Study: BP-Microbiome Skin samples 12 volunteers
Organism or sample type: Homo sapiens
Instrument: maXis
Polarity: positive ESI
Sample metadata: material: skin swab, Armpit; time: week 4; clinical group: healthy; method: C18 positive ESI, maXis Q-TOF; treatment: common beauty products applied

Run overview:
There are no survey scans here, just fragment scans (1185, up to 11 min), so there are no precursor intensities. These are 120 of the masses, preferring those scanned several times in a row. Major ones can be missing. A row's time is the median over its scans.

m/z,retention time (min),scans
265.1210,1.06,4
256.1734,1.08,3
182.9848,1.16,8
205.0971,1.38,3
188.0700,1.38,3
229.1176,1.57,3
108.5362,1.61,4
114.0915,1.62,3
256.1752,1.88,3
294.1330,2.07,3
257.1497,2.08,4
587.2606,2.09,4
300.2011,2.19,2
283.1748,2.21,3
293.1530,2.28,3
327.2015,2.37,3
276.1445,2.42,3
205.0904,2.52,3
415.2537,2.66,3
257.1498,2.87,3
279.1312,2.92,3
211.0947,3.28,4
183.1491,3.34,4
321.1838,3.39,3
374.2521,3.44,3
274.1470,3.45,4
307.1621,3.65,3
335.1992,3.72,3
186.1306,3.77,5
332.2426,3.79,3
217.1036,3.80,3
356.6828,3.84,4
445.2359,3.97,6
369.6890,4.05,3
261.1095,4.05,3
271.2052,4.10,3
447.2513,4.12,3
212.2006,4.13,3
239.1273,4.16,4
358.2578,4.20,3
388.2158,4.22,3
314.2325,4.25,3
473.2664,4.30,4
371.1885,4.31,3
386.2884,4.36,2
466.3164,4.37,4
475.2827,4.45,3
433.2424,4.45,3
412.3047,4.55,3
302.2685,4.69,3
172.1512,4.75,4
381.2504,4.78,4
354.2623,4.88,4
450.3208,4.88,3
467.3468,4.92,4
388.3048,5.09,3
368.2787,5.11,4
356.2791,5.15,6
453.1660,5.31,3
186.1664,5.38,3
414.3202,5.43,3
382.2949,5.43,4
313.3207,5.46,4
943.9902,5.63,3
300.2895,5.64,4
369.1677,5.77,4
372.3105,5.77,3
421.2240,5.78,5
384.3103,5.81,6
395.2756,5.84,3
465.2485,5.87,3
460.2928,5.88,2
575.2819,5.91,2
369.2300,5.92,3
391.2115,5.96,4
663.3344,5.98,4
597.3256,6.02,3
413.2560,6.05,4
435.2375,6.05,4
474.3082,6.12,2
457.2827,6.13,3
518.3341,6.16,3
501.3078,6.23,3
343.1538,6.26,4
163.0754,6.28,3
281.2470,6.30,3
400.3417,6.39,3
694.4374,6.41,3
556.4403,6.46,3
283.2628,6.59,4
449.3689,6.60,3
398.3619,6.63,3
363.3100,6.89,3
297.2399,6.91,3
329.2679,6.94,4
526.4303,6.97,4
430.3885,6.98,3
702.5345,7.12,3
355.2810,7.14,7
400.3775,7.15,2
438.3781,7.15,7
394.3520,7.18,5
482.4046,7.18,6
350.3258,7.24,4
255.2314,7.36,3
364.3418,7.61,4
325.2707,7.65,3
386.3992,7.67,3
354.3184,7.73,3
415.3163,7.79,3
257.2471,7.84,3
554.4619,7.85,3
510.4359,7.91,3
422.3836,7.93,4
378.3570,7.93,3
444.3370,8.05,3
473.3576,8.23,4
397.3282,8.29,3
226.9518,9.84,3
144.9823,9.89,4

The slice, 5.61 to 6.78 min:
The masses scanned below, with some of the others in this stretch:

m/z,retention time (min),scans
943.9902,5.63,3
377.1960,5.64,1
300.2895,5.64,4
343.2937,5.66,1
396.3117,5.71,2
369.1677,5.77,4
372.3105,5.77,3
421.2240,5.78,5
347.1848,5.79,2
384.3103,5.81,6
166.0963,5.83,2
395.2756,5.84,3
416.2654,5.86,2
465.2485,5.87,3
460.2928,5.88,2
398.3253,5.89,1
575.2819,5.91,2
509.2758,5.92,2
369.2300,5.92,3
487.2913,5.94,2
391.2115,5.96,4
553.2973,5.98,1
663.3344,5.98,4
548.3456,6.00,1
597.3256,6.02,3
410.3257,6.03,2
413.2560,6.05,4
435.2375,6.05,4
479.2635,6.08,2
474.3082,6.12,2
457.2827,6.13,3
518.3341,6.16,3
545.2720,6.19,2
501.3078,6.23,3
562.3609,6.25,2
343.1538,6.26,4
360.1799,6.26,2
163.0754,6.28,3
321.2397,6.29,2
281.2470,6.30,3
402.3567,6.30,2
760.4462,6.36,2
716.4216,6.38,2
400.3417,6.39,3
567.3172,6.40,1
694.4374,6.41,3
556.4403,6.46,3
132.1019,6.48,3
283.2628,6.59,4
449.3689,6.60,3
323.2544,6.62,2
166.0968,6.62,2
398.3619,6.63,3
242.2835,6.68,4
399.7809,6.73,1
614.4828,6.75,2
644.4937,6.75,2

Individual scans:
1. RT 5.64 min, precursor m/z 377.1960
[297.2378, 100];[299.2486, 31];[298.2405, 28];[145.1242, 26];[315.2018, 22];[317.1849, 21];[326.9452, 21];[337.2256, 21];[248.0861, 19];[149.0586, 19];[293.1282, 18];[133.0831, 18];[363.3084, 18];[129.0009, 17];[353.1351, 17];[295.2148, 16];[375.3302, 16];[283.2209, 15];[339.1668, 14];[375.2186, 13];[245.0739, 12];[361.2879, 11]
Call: Ion formula probably C21H29O6+. This spectrum alone may not be enough to confirm it. Much of the strong signal is not assigned to this ion.

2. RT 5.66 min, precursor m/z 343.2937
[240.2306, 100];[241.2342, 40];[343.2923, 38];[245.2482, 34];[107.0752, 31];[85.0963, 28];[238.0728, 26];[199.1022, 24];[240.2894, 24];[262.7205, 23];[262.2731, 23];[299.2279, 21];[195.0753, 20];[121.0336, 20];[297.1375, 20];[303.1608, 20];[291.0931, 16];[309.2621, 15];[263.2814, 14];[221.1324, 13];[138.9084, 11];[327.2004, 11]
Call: Ion formula probably C19H39N2O3+. This scan alone may not settle the call. Much of the strong signal is not assigned to this ion.

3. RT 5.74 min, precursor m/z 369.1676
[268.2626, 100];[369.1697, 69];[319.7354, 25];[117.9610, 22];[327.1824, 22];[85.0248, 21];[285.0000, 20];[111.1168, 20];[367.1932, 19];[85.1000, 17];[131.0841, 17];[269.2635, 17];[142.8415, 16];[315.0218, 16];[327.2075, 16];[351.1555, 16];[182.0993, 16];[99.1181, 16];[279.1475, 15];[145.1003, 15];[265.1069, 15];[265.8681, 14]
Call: Losses from the precursor: H2O to 351.1555. Small ions: 111.1168 C8H15+, 99.1181 C7H15+, 85.1000 C6H13+.

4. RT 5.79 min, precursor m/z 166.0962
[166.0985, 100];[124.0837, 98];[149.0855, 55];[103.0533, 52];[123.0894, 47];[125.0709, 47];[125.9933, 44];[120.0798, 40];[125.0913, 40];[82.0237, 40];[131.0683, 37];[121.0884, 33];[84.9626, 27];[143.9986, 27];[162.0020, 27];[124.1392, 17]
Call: Ion formula probably C8H12N3O+. This scan alone may not settle the call. Much of the strong signal is not assigned to this ion.

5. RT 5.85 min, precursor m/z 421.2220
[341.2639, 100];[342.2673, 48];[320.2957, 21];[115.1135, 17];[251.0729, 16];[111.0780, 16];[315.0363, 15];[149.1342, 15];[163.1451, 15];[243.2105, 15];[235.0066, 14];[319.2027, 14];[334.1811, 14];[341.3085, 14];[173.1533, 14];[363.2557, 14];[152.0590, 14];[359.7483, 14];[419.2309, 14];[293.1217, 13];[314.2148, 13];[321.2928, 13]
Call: Losses from the precursor: SO3 to 341.2639.

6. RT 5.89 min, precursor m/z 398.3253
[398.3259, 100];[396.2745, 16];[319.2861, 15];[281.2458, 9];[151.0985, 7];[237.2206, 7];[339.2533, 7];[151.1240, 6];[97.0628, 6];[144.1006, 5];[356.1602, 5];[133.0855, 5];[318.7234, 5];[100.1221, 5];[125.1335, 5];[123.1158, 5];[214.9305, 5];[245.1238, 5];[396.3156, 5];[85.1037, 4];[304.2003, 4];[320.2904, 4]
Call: Ion formula probably C23H44NO4+. This scan alone may not settle the call.

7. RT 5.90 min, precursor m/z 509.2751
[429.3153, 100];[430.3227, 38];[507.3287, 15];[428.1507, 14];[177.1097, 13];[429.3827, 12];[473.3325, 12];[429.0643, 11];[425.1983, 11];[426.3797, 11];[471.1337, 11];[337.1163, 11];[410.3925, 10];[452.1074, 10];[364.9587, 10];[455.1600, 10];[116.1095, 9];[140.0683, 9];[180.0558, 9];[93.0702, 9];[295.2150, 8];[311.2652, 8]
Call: Ion formula probably C22H46NaO9S+. Another ion of the same compound would help confirm this. Much of the strong signal is not assigned to this ion.

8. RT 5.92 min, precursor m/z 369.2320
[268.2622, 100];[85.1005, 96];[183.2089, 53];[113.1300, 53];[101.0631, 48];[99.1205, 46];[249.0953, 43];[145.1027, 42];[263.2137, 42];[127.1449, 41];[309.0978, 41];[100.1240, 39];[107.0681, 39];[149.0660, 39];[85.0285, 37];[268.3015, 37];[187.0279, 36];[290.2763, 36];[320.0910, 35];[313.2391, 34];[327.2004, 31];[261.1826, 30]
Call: Small ions: 85.1005 C6H13+, 85.0285 C4H5O2+.

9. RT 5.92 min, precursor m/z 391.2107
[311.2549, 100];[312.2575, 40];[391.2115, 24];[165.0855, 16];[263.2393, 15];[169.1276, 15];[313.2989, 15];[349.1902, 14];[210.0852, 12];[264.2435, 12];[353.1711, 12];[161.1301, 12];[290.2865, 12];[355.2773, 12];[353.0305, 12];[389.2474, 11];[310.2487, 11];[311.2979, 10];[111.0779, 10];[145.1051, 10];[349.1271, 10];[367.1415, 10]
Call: Ion formula probably C17H36NaO6S+. This scan alone may not settle the call.

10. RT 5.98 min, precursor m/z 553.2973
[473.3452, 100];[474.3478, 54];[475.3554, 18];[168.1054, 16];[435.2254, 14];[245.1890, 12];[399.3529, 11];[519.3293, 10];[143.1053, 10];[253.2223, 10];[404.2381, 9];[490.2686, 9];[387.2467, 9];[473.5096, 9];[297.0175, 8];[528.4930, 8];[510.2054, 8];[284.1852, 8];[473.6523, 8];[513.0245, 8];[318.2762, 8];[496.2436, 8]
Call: Ion formula probably C24H50NaO10S+. Another ion of the same compound would help confirm this.

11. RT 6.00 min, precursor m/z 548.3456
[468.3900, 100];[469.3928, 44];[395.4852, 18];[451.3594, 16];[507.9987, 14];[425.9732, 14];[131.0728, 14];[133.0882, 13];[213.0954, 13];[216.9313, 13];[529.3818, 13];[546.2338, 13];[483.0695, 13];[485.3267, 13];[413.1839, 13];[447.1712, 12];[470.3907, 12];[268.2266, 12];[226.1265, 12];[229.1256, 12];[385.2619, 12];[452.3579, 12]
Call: Ion formula probably C24H54NO10S+. This scan alone may not settle the call.

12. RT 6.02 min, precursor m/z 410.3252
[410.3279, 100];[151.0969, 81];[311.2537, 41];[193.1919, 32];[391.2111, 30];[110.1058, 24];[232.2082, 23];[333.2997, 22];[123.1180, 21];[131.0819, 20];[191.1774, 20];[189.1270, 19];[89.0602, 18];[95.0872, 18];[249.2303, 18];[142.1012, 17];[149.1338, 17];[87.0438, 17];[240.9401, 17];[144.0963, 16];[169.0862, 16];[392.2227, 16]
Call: Ion formula probably C24H44NO4+. This scan alone may not settle the call.

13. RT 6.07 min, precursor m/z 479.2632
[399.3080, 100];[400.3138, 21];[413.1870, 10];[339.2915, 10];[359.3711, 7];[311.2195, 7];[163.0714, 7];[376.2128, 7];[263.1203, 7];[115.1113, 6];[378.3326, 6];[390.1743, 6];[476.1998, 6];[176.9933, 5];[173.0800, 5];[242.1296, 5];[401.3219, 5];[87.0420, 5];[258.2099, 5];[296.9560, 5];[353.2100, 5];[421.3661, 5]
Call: Likely CCCCCCCCCCCCCOCCOCCOCCOCCOS(=O)(=O)O or a close isomer (C21H44O8S, [M+Na]+). This scan alone may not settle the call.
Annotated peaks: 115.1113 C7H15O+; 173.0800 C8H13O4+; 399.3080 C21H44NaO5+ (loss of SO3)

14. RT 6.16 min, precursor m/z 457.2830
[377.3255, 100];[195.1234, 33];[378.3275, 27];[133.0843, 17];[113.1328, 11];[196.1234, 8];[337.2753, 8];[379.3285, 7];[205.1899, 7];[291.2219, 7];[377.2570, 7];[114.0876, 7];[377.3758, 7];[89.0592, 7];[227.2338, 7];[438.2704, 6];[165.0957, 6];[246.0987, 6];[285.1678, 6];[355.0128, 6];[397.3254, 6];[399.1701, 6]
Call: Comes out with scan 13, and the two masses fit one molecule, C21H44O8S, as [M+Na]+ there and [M+H]+ here. Likely CCCCCCCCCCCCCOCCOCCOCCOCCOS(=O)(=O)O or a close isomer (C21H44O8S, [M+H]+).
Annotated peaks: 89.0592 C4H9O2+; 113.1328 C8H17+; 133.0843 C6H13O3+; 165.0957 C7H17O2S+; 195.1234 C8H19O5+; 377.3255 C21H45O5+ (loss of SO3)

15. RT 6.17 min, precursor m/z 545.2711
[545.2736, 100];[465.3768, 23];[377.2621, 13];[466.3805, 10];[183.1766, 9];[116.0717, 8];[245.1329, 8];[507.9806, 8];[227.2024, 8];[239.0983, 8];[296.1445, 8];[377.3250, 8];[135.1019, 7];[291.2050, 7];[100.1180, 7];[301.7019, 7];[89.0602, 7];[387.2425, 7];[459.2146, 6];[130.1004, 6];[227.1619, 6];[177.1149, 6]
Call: Small ions: 116.0717 C5H10NO2+, 89.0602 C4H9O2+. Possible markers: 89.0602 (polyethylene glycol unit).

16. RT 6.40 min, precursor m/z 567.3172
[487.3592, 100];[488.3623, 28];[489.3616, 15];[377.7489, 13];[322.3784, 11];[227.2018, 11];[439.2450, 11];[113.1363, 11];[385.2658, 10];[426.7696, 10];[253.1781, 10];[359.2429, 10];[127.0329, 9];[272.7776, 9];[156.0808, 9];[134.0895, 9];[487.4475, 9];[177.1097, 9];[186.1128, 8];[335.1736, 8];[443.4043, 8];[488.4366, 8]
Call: Tentatively CCCCCCCCCCCCCOCCOCCOCCOCCOCCOCCOS(=O)(=O)O or a related isomer (C25H52O10S, [M+Na]+). This scan alone may not settle the call.
Annotated peaks: 227.2018 C14H27O2+; 359.2429 C17H36NaO6+; 487.3592 C25H52NaO7+ (loss of SO3)

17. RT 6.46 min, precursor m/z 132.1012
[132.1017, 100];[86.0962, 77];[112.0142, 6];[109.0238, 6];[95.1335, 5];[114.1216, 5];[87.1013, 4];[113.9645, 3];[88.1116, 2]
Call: Tentatively Leucine, CC(C)CC(N)C(=O)O or a related isomer (C6H13NO2, [M+H]+). Likely class: Carboxylic acids and derivatives. This scan alone may not settle the call.
Annotated peaks: 86.0962 C5H12N+ (loss of CH2O2); 132.1017 C6H14NO2+ (precursor)

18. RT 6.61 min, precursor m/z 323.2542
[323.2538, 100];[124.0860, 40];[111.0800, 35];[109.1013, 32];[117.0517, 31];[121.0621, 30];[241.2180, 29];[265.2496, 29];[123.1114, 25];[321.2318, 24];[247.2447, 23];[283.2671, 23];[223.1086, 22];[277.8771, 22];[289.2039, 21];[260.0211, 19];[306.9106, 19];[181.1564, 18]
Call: Ion formula probably C18H36NaO3+. Another ion of the same compound would help confirm this.

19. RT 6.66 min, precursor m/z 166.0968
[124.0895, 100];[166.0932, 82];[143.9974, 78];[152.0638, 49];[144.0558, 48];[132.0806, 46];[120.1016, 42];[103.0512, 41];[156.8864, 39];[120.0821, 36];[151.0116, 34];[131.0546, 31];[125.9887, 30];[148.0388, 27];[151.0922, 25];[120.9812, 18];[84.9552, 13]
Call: No annotation.

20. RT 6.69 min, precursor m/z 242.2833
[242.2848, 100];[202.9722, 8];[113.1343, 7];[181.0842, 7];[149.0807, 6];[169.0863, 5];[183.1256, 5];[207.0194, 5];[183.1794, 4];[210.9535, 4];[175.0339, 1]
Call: Ion formula probably C16H36N+. This scan alone may not settle the call.

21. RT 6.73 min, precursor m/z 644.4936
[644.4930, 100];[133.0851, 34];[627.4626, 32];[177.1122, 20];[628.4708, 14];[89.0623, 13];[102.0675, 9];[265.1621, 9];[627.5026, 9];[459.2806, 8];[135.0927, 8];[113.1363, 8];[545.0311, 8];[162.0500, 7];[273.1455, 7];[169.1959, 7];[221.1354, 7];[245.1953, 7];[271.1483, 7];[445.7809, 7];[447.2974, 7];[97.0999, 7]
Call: Tentatively CCCCCCCCCCCCOCCOCCOCCOCCOCCOCCOCCOCCOCCOCCO or a related isomer (C32H66O11, [M+NH4]+).

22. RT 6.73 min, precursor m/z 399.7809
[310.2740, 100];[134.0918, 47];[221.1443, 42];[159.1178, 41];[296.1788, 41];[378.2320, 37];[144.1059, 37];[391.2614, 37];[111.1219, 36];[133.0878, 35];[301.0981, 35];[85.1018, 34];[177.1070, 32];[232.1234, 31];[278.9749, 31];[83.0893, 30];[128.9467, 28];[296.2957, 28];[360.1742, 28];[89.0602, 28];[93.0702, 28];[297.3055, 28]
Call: Small ions: 93.0702 C7H9+, 89.0602 C4H9O2+, 85.1018 C6H13+. Possible markers: 89.0602 (polyethylene glycol unit).

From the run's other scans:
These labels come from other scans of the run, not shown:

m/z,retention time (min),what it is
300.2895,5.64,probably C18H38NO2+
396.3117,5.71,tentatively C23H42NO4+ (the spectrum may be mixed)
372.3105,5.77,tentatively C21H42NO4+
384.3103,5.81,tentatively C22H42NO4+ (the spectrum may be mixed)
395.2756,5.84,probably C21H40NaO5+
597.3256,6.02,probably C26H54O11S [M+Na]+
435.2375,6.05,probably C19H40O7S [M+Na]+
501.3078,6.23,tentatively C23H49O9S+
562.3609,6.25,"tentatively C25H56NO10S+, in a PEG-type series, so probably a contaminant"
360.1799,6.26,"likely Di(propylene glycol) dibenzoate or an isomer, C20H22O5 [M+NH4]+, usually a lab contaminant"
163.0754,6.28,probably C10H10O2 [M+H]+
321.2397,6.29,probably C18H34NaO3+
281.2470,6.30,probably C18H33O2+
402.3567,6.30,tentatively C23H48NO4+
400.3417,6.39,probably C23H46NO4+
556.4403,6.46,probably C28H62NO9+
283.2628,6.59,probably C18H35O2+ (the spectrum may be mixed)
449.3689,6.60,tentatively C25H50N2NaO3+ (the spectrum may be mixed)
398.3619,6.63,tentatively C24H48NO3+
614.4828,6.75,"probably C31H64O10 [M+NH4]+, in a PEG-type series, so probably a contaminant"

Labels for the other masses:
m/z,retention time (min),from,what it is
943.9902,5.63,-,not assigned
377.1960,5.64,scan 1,tentatively C21H29O6+ (the spectrum may be mixed)
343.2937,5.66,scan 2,tentatively C19H39N2O3+ (the spectrum may be mixed)
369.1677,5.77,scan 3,not assigned
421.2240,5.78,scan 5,not assigned
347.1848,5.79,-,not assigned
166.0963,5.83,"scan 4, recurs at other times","tentatively C8H12N3O+ (the spectrum may be mixed) (perhaps background, or a peak's tail)"
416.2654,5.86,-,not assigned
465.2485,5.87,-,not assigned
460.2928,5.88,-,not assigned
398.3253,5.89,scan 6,tentatively C23H44NO4+
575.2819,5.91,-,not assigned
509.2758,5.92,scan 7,tentatively C22H46NaO9S+ (the spectrum may be mixed)
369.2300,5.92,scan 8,not assigned
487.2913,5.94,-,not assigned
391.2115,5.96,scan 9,tentatively C17H36NaO6S+
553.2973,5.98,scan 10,tentatively C24H50NaO10S+
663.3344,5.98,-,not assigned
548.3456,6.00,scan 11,tentatively C24H54NO10S+
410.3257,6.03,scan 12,tentatively C24H44NO4+
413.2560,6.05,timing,probably [M+H]+ of the molecule that gives 435.2375 (C19H40O7S)
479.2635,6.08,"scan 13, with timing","probably [M+Na]+ of the molecule that gives 457.2827 (likely CCCCCCCCCCCCCOCCOCCOCCOCCOS(=O)(=O)O or an isomer), usually a lab contaminant"
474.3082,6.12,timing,"probably [M+NH4]+ of the molecule that gives 457.2827 (likely CCCCCCCCCCCCCOCCOCCOCCOCCOS(=O)(=O)O or an isomer), usually a lab contaminant"
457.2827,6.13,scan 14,"likely CCCCCCCCCCCCCOCCOCCOCCOCCOS(=O)(=O)O or an isomer, C21H44O8S [M+H]+, usually a lab contaminant"
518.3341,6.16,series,"probably an ethoxylated polymer, in a series 44.026 Da apart in neutral mass"
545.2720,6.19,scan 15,not assigned
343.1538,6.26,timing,"probably [M+H]+ of the molecule that gives 360.1799 (likely Di(propylene glycol) dibenzoate or an isomer), usually a lab contaminant"
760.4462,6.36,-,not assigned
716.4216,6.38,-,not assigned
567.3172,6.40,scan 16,"tentatively CCCCCCCCCCCCCOCCOCCOCCOCCOCCOCCOS(=O)(=O)O or an isomer, C25H52O10S [M+Na]+, usually a lab contaminant"
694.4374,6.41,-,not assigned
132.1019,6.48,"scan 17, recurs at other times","tentatively Leucine or an isomer, C6H13NO2 [M+H]+ (perhaps background, or a peak's tail)"
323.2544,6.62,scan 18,tentatively C18H36NaO3+
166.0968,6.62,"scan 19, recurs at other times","not assigned (perhaps background, or a peak's tail)"
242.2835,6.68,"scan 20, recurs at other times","tentatively C16H36N+ (perhaps background, or a peak's tail)"
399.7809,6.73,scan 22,not assigned
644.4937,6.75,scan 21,"tentatively CCCCCCCCCCCCOCCOCCOCCOCCOCCOCCOCCOCCOCCOCCO or an isomer, C32H66O11 [M+NH4]+, usually a lab contaminant"

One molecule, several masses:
- At 6.05 min, 2 masses probably come from one molecule, C19H40O7S: 435.2375 [M+Na]+ and 413.2560 [M+H]+.
- At 6.13 min, 3 masses probably come from one molecule, likely CCCCCCCCCCCCCOCCOCCOCCOCCOS(=O)(=O)O or an isomer (C21H44O8S), usually a lab contaminant: 457.2827 [M+H]+, 479.2635 [M+Na]+ and 474.3082 [M+NH4]+.
- At 6.26 min, 2 masses probably come from one molecule, likely Di(propylene glycol) dibenzoate or an isomer (C20H22O5), usually a lab contaminant: 360.1799 [M+NH4]+ and 343.1538 [M+H]+.